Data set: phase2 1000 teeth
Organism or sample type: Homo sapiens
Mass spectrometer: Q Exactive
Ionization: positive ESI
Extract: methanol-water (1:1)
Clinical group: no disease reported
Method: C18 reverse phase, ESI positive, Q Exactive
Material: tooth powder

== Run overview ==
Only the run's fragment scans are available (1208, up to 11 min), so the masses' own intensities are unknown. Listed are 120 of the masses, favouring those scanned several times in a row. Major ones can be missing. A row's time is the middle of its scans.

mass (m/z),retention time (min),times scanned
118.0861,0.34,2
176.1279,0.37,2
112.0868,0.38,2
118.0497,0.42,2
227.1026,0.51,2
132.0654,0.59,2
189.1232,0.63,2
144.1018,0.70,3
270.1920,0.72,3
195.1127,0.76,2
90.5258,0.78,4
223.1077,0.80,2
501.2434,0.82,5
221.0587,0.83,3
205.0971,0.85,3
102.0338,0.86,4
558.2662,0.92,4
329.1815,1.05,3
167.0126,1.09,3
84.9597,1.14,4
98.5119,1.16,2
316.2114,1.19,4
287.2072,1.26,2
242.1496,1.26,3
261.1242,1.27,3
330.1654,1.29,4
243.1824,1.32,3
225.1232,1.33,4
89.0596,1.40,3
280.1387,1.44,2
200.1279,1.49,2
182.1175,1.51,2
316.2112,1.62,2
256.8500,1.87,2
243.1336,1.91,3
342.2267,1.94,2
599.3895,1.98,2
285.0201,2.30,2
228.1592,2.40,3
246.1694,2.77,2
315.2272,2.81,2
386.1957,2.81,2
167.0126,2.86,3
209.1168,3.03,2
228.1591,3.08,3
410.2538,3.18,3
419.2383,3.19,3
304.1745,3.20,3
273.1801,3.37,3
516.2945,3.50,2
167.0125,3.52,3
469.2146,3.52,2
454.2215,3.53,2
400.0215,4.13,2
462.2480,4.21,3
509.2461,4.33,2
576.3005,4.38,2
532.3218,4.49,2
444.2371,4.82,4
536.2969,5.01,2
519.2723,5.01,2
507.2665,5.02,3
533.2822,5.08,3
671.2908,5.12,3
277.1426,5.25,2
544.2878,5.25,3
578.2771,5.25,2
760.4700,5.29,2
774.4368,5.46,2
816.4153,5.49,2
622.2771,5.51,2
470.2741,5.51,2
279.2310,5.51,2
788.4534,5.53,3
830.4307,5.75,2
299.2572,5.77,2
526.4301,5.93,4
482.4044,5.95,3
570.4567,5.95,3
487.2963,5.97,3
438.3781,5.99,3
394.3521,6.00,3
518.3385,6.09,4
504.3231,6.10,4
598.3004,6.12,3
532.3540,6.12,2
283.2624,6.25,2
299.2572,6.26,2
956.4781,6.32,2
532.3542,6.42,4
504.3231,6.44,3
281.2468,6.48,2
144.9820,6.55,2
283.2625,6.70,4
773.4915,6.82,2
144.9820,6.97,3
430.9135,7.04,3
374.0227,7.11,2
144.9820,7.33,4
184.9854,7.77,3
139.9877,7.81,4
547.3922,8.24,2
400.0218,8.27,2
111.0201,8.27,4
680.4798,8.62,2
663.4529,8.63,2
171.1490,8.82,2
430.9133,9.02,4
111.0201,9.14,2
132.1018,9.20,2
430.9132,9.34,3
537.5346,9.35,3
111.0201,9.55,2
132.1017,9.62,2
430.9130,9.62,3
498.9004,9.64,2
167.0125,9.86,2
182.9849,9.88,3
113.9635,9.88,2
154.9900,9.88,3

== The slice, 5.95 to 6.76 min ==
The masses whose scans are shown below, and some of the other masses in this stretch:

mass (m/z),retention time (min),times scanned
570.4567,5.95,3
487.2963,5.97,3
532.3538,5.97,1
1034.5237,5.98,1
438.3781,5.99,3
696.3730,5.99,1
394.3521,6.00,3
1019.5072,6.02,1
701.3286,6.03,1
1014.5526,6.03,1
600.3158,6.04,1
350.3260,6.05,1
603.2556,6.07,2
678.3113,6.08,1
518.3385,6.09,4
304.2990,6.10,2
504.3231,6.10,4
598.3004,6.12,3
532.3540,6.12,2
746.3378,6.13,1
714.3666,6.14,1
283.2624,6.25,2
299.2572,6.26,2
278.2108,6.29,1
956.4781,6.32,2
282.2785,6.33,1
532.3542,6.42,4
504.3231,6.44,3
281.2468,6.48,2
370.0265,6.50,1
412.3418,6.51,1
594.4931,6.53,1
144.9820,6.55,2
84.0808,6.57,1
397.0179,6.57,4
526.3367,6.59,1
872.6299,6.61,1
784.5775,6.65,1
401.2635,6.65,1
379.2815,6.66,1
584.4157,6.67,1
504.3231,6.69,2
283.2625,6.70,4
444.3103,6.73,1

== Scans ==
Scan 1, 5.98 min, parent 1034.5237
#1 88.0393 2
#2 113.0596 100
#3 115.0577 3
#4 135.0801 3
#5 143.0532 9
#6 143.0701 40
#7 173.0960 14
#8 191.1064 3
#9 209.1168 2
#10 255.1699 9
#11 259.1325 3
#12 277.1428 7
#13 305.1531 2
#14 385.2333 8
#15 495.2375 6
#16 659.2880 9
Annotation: Small ions: 143.0701 C7H11O3+, 113.0596 C6H9O2+.

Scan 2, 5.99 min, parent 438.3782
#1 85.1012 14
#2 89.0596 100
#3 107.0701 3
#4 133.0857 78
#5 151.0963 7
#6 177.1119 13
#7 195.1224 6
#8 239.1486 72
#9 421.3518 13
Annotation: C23H52NO6+; most likely C23H48O6 as [M+NH4]+. No structure assigned. Class: Organooxygen compounds.
Annotated peaks:
421.3518 = C23H49O6+
239.1486 = C10H23O6+
195.1224 = C8H19O5+
151.0963 = C6H15O4+
85.1012 = C6H13+

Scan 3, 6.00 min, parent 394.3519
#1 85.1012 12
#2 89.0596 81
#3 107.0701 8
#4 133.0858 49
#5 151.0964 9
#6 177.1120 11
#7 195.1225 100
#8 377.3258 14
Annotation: C21H48NO5+; most likely C21H44O5 as [M+NH4]+. No structure assigned. Class: Organooxygen compounds.
Annotated peaks:
377.3258 = C21H45O5+
195.1225 = C8H19O5+
151.0964 = C6H15O4+
107.0701 = C4H11O3+
85.1012 = C6H13+
Ranked candidates for C21H44O5 [M+NH4]+:
2-[2-[2-(2-tridecoxyethoxy)ethoxy]ethoxy]ethanol, CCCCCCCCCCCCCOCCOCCOCCOCCO: 0.13
2-[2-[2-(2-tridecan-7-yloxyethoxy)ethoxy]ethoxy]ethanol, CCCCCCC(CCCCCC)OCCOCCOCCOCCO: 0.06
CCCCCCCCCCCC(C)OCCOCCOCCOCCO (in silico): 0.04
not listed: 0.77

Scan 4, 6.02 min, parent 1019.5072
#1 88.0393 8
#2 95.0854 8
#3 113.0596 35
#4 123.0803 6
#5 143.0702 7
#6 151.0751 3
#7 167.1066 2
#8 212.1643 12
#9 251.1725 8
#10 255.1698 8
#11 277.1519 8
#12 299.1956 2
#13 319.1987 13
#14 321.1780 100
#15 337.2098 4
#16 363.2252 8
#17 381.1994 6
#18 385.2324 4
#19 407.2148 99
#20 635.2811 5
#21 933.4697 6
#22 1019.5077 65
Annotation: Ion formula probably C58H76NaO14+. This ion alone may not settle the call. Some main peaks are unassigned, so the spectrum may be mixed.

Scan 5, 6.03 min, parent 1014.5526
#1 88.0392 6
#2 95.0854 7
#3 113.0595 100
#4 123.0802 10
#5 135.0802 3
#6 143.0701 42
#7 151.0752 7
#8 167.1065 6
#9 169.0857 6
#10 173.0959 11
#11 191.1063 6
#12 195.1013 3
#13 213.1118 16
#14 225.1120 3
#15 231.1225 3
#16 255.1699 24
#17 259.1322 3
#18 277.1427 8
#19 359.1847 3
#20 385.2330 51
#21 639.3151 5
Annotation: C58H80NO14+; most likely C29H38O7 as [2M+NH4]+. No structure assigned. Class: Benzene and substituted derivatives. This ion alone may not settle the call.
Annotated peaks:
639.3151 = C36H47O10+
277.1427 = C16H21O4+
213.1118 = C11H17O4+
191.1063 = C12H15O2+
173.0959 = C12H13O+
169.0857 = C9H13O3+
167.1065 = C10H15O2+
151.0752 = C9H11O2+
143.0701 = C7H11O3+
123.0802 = C8H11O+
113.0595 = C6H9O2+
95.0854 = C7H11+
88.0392 = C3H6NO2+

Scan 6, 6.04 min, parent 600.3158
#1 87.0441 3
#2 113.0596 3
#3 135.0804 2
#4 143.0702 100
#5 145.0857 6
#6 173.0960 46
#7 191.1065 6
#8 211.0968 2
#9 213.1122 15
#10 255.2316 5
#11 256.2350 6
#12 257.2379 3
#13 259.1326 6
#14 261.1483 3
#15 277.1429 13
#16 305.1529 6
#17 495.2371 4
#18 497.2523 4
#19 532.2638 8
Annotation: Ion formula probably C33H46NO9+.
Annotated peaks:
305.1529 = C21H21O2+
277.1429 = C16H21O4+
259.1326 = C16H19O3+
255.2316 = C16H31O2+
213.1122 = C11H17O4+
191.1065 = C12H15O2+
173.0960 = C12H13O+
145.0857 = C7H13O3+
143.0702 = C7H11O3+

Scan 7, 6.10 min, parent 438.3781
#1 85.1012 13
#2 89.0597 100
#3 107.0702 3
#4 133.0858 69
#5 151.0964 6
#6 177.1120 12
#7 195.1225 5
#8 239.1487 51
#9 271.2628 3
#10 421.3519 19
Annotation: C23H52NO6+; most likely C23H48O6 as [M+NH4]+. No structure assigned. Class: Organooxygen compounds.
Annotated peaks:
421.3519 = C23H49O6+
239.1487 = C10H23O6+
195.1225 = C8H19O5+
151.0964 = C6H15O4+
85.1012 = C6H13+

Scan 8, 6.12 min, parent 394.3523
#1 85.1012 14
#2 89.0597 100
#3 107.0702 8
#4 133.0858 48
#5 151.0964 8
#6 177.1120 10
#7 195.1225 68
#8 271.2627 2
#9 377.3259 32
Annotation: C21H48NO5+; most likely C21H44O5 as [M+NH4]+. No structure assigned.
Annotated peaks:
377.3259 = C21H45O5+
195.1225 = C8H19O5+
151.0964 = C6H15O4+
107.0702 = C4H11O3+
85.1012 = C6H13+
Ranked candidates for C21H44O5 [M+NH4]+:
2-[2-[2-(2-tridecoxyethoxy)ethoxy]ethoxy]ethanol, CCCCCCCCCCCCCOCCOCCOCCOCCO: 0.13
2-[2-[2-(2-tridecan-7-yloxyethoxy)ethoxy]ethoxy]ethanol, CCCCCCC(CCCCCC)OCCOCCOCCOCCO: 0.06
CCCCCCCCCCCC(C)OCCOCCOCCOCCO (in silico): 0.04
not listed: 0.77

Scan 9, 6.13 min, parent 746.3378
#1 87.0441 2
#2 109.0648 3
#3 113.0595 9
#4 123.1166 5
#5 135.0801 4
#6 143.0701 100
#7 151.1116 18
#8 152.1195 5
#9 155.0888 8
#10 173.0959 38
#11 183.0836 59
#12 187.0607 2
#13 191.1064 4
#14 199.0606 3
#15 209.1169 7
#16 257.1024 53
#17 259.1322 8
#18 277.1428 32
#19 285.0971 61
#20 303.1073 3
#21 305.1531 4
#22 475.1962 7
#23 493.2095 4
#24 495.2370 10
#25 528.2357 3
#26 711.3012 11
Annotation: Mass differences fit H2O + NH3 to 711.3012. Small ions: 151.1116 C10H15O+, 143.0701 C7H11O3+, 123.1166 C9H15+, 113.0595 C6H9O2+.

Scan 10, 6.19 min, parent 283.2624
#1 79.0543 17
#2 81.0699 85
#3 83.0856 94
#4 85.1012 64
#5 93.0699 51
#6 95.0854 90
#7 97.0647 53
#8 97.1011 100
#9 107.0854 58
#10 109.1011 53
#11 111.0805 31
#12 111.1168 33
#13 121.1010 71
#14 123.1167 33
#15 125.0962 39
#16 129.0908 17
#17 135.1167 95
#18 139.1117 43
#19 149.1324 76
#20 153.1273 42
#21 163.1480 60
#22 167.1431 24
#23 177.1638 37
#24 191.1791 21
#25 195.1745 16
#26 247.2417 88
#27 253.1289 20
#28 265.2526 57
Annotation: Ion formula C18H35O2+; adduct and structure open.
Annotated peaks:
265.2526 = C18H33O+
247.2417 = C18H31+
195.1745 = C13H23O+
167.1431 = C11H19O+
153.1273 = C10H17O+
149.1324 = C11H17+
139.1117 = C9H15O+
135.1167 = C10H15+
129.0908 = C7H13O2+
125.0962 = C8H13O+
123.1167 = C9H15+
121.1010 = C9H13+
111.1168 = C8H15+
111.0805 = C7H11O+
109.1011 = C8H13+
107.0854 = C8H11+
97.1011 = C7H13+
97.0647 = C6H9O+
95.0854 = C7H11+
93.0699 = C7H9+
85.1012 = C6H13+
83.0856 = C6H11+
81.0699 = C6H9+
79.0543 = C6H7+

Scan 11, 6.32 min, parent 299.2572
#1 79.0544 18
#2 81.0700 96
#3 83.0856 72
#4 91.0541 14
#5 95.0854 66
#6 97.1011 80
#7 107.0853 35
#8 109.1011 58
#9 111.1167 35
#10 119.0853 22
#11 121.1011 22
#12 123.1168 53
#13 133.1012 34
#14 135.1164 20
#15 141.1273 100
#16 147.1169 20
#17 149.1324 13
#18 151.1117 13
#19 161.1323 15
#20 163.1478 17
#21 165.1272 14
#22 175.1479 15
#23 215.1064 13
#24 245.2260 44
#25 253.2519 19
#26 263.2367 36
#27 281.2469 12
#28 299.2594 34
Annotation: Level 3: related to FA 18:2, with +H2O (+18.0106 Da). That gives C18H35O3+. Likely change: water added: a hydrated form, or a less dehydrated ion of the same compound. The link is tentative.
Annotated peaks:
299.2594 = C18H35O3+ precursor
281.2469 = C18H33O2+
263.2367 = C18H31O+
245.2260 = C18H29+
163.1478 = C12H19+
161.1323 = C12H17+
151.1117 = C10H15O+
149.1324 = C11H17+
147.1169 = C11H15+
141.1273 = C9H17O+
135.1164 = C10H15+
133.1012 = C10H13+
123.1168 = C9H15+
121.1011 = C9H13+
119.0853 = C9H11+
111.1167 = C8H15+
109.1011 = C8H13+
107.0853 = C8H11+
97.1011 = C7H13+
95.0854 = C7H11+
91.0541 = C7H7+
83.0856 = C6H11+
81.0700 = C6H9+

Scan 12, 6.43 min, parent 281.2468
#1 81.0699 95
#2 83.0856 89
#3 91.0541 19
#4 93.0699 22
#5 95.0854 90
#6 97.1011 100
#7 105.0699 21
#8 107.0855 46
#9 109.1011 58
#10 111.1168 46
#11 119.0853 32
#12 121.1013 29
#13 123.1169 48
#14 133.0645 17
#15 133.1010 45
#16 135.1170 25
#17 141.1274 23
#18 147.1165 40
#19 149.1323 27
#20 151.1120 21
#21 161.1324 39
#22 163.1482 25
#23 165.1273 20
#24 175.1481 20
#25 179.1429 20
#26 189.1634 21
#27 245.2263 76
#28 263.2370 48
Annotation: Ion formula C18H33O2+; adduct and structure open. Class: Fatty Acyls.
Annotated peaks:
263.2370 = C18H31O+
245.2263 = C18H29+
179.1429 = C12H19O+
165.1273 = C11H17O+
163.1482 = C12H19+
151.1120 = C10H15O+
149.1323 = C11H17+
147.1165 = C11H15+
141.1274 = C9H17O+
135.1170 = C10H15+
133.1010 = C10H13+
123.1169 = C9H15+
121.1013 = C9H13+
119.0853 = C9H11+
111.1168 = C8H15+
109.1011 = C8H13+
107.0855 = C8H11+
105.0699 = C8H9+
97.1011 = C7H13+
95.0854 = C7H11+
93.0699 = C7H9+
91.0541 = C7H7+
83.0856 = C6H11+
81.0699 = C6H9+

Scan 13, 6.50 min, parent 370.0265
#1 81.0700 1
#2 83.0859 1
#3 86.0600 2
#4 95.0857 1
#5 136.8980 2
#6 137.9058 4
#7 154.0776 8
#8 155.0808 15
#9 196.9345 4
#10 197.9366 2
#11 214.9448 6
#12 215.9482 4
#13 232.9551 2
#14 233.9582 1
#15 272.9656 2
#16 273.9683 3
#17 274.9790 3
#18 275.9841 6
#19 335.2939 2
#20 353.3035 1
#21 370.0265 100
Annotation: Reads as inorganic or metal-containing ion.

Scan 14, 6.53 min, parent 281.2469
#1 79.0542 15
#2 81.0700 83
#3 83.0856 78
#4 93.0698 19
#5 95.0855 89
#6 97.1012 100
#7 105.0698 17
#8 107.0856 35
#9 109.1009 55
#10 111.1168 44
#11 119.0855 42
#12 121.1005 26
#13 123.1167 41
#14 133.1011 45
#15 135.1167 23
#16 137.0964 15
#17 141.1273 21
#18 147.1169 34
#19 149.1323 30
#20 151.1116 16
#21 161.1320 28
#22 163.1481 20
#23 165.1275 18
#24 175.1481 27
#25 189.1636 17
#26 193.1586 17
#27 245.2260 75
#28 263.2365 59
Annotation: Ion formula C18H33O2+; adduct and structure open. Class: Fatty Acyls.
Annotated peaks:
263.2365 = C18H31O+
245.2260 = C18H29+
193.1586 = C13H21O+
165.1275 = C11H17O+
163.1481 = C12H19+
151.1116 = C10H15O+
149.1323 = C11H17+
147.1169 = C11H15+
141.1273 = C9H17O+
137.0964 = C9H13O+
135.1167 = C10H15+
133.1011 = C10H13+
123.1167 = C9H15+
121.1005 = C9H13+
119.0855 = C9H11+
111.1168 = C8H15+
109.1009 = C8H13+
107.0856 = C8H11+
105.0698 = C8H9+
97.1012 = C7H13+
95.0855 = C7H11+
93.0698 = C7H9+
83.0856 = C6H11+
81.0700 = C6H9+
79.0542 = C6H7+

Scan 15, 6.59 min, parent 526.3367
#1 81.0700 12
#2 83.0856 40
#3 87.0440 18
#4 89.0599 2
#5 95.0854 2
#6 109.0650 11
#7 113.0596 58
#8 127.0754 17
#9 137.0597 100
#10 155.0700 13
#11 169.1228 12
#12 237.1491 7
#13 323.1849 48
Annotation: C28H48NO8+; most likely C28H44O8 as [M+NH4]+. No structure assigned.
Annotated peaks:
323.1849 = C18H27O5+
237.1491 = C14H21O3+
169.1228 = C10H17O2+
155.0700 = C8H11O3+
137.0597 = C8H9O2+
127.0754 = C7H11O2+
113.0596 = C6H9O2+
109.0650 = C7H9O+
87.0440 = C4H7O2+
83.0856 = C6H11+
81.0700 = C6H9+

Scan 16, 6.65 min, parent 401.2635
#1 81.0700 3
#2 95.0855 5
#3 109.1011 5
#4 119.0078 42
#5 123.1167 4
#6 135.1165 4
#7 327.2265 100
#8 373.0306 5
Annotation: Formula candidates: C20H37N2O6+, score 0.71. If right, neutral C20H36N2O6, [M+H]+. Assuming C20H37N2O6+: peaks explained: 327.2265 C17H31N2O4+, 123.1167 C9H15+, 119.0078 C2H3N2O4+, 109.1011 C8H13+, 95.0855 C7H11+.

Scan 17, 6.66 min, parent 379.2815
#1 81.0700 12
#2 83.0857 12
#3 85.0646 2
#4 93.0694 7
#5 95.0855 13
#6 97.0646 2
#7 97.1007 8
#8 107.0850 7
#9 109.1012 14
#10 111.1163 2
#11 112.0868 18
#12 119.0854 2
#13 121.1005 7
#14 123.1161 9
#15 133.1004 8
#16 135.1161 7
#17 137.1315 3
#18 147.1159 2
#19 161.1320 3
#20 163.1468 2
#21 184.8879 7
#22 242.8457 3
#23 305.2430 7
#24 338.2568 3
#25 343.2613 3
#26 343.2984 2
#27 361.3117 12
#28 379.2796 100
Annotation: Ion formula probably C21H40NaO4+.
Annotated peaks:
379.2796 = C21H40NaO4+ precursor
161.1320 = C12H17+
147.1159 = C11H15+
137.1315 = C10H17+
135.1161 = C10H15+
133.1004 = C10H13+
123.1161 = C9H15+
121.1005 = C9H13+
119.0854 = C9H11+
111.1163 = C8H15+
109.1012 = C8H13+
107.0850 = C8H11+
97.1007 = C7H13+
97.0646 = C6H9O+
95.0855 = C7H11+
93.0694 = C7H9+
85.0646 = C5H9O+
83.0857 = C6H11+
81.0700 = C6H9+

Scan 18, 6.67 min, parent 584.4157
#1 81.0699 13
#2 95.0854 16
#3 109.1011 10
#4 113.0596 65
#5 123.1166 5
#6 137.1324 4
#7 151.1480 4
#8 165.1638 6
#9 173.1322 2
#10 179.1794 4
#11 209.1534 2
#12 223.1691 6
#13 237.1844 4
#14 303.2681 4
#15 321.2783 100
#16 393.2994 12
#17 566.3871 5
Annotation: Formula candidates: C32H58NO8+, score 0.67. If right, neutral C32H54O8, [M+NH4]+. Assuming C32H58NO8+: fragment formulas: 393.2994 C24H41O4+, 321.2783 C21H37O2+, 237.1844 C15H25O2+, 223.1691 C14H23O2+, 165.1638 C12H21+, 123.1166 C9H15+, 113.0596 C6H9O2+, 109.1011 C8H13+, 95.0854 C7H11+, 81.0699 C6H9+.

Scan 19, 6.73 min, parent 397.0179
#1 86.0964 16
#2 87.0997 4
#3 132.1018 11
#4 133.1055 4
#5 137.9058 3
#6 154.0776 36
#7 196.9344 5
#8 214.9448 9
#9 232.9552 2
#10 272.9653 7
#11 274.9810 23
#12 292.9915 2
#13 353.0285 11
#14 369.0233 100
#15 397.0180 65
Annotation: Formula candidates: C19H14BrN2O3+, score 0.11. Mass differences fit CO to 369.0233, CO2 to 353.0285. Small ions: 132.1018 C6H14NO2+, 86.0964 C5H12N+. Often a marker: 86.0964 (leucine or isoleucine immonium); isomers are possible.

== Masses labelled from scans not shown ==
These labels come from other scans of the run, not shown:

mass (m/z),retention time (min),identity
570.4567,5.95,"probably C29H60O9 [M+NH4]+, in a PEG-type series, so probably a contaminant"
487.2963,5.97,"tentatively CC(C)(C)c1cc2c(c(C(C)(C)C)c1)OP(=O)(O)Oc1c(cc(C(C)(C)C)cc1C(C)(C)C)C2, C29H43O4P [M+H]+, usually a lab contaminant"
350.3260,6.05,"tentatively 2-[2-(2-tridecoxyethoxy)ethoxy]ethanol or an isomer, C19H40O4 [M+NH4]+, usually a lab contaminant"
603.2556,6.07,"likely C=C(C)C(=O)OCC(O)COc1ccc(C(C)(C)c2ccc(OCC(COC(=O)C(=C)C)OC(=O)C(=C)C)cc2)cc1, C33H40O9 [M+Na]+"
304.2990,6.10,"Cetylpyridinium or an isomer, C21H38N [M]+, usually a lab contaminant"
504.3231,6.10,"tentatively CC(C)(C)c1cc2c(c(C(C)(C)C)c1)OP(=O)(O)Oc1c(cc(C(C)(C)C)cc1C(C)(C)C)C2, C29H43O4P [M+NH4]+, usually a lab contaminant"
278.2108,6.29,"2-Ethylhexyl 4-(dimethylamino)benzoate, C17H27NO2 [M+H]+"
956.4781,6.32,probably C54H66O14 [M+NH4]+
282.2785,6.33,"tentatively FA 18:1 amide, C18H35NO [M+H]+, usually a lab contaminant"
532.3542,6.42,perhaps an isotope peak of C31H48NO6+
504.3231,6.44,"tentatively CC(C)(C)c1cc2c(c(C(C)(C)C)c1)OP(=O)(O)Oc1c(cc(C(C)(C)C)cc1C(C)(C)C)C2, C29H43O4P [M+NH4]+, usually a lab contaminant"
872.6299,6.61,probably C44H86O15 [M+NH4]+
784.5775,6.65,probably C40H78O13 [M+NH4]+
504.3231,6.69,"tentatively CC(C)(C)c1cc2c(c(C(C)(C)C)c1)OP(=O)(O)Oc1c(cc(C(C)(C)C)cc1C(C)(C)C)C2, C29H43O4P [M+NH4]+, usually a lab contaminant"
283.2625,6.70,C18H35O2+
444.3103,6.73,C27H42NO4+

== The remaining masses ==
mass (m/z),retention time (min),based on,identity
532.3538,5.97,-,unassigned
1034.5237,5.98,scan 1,unassigned
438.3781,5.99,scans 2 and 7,"probably C23H48O6 [M+NH4]+, in a PEG-type series, so probably a contaminant"
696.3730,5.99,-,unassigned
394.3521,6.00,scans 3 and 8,"probably C21H44O5 [M+NH4]+, in a PEG-type series, so probably a contaminant"
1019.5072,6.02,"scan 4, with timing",probably [2M+Na]+ of the molecule that gives 1014.5526 (C29H38O7)
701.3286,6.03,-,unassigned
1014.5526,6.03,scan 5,probably C29H38O7 [2M+NH4]+
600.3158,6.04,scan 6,tentatively C33H46NO9+
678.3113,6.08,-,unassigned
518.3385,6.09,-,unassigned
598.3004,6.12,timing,probably [M+NH4]+ of the molecule that gives 603.2556 (C33H40O9)
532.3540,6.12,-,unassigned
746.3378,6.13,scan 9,unassigned
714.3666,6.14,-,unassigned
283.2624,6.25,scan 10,C18H35O2+
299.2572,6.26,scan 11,C18H35O3+
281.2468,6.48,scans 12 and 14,C18H33O2+
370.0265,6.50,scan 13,probably an inorganic or metal-containing ion
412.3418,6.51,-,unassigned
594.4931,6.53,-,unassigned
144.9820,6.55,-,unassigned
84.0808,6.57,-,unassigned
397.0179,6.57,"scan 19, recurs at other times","unassigned (perhaps background, or a peak's tail)"
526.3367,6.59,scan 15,probably C28H44O8 [M+NH4]+
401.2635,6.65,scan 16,unassigned
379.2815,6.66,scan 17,tentatively C21H40NaO4+
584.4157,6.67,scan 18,unassigned

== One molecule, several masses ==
- At 6.03 min, 2 masses probably come from one molecule, C29H38O7: 1014.5526 [2M+NH4]+ and 1019.5072 [2M+Na]+.
- At 6.07 min, 2 masses probably come from one molecule, likely C=C(C)C(=O)OCC(O)COc1ccc(C(C)(C)c2ccc(OCC(COC(=O)C(=C)C)OC(=O)C(=C)C)cc2)cc1 (C33H40O9): 603.2556 [M+Na]+ and 598.3004 [M+NH4]+.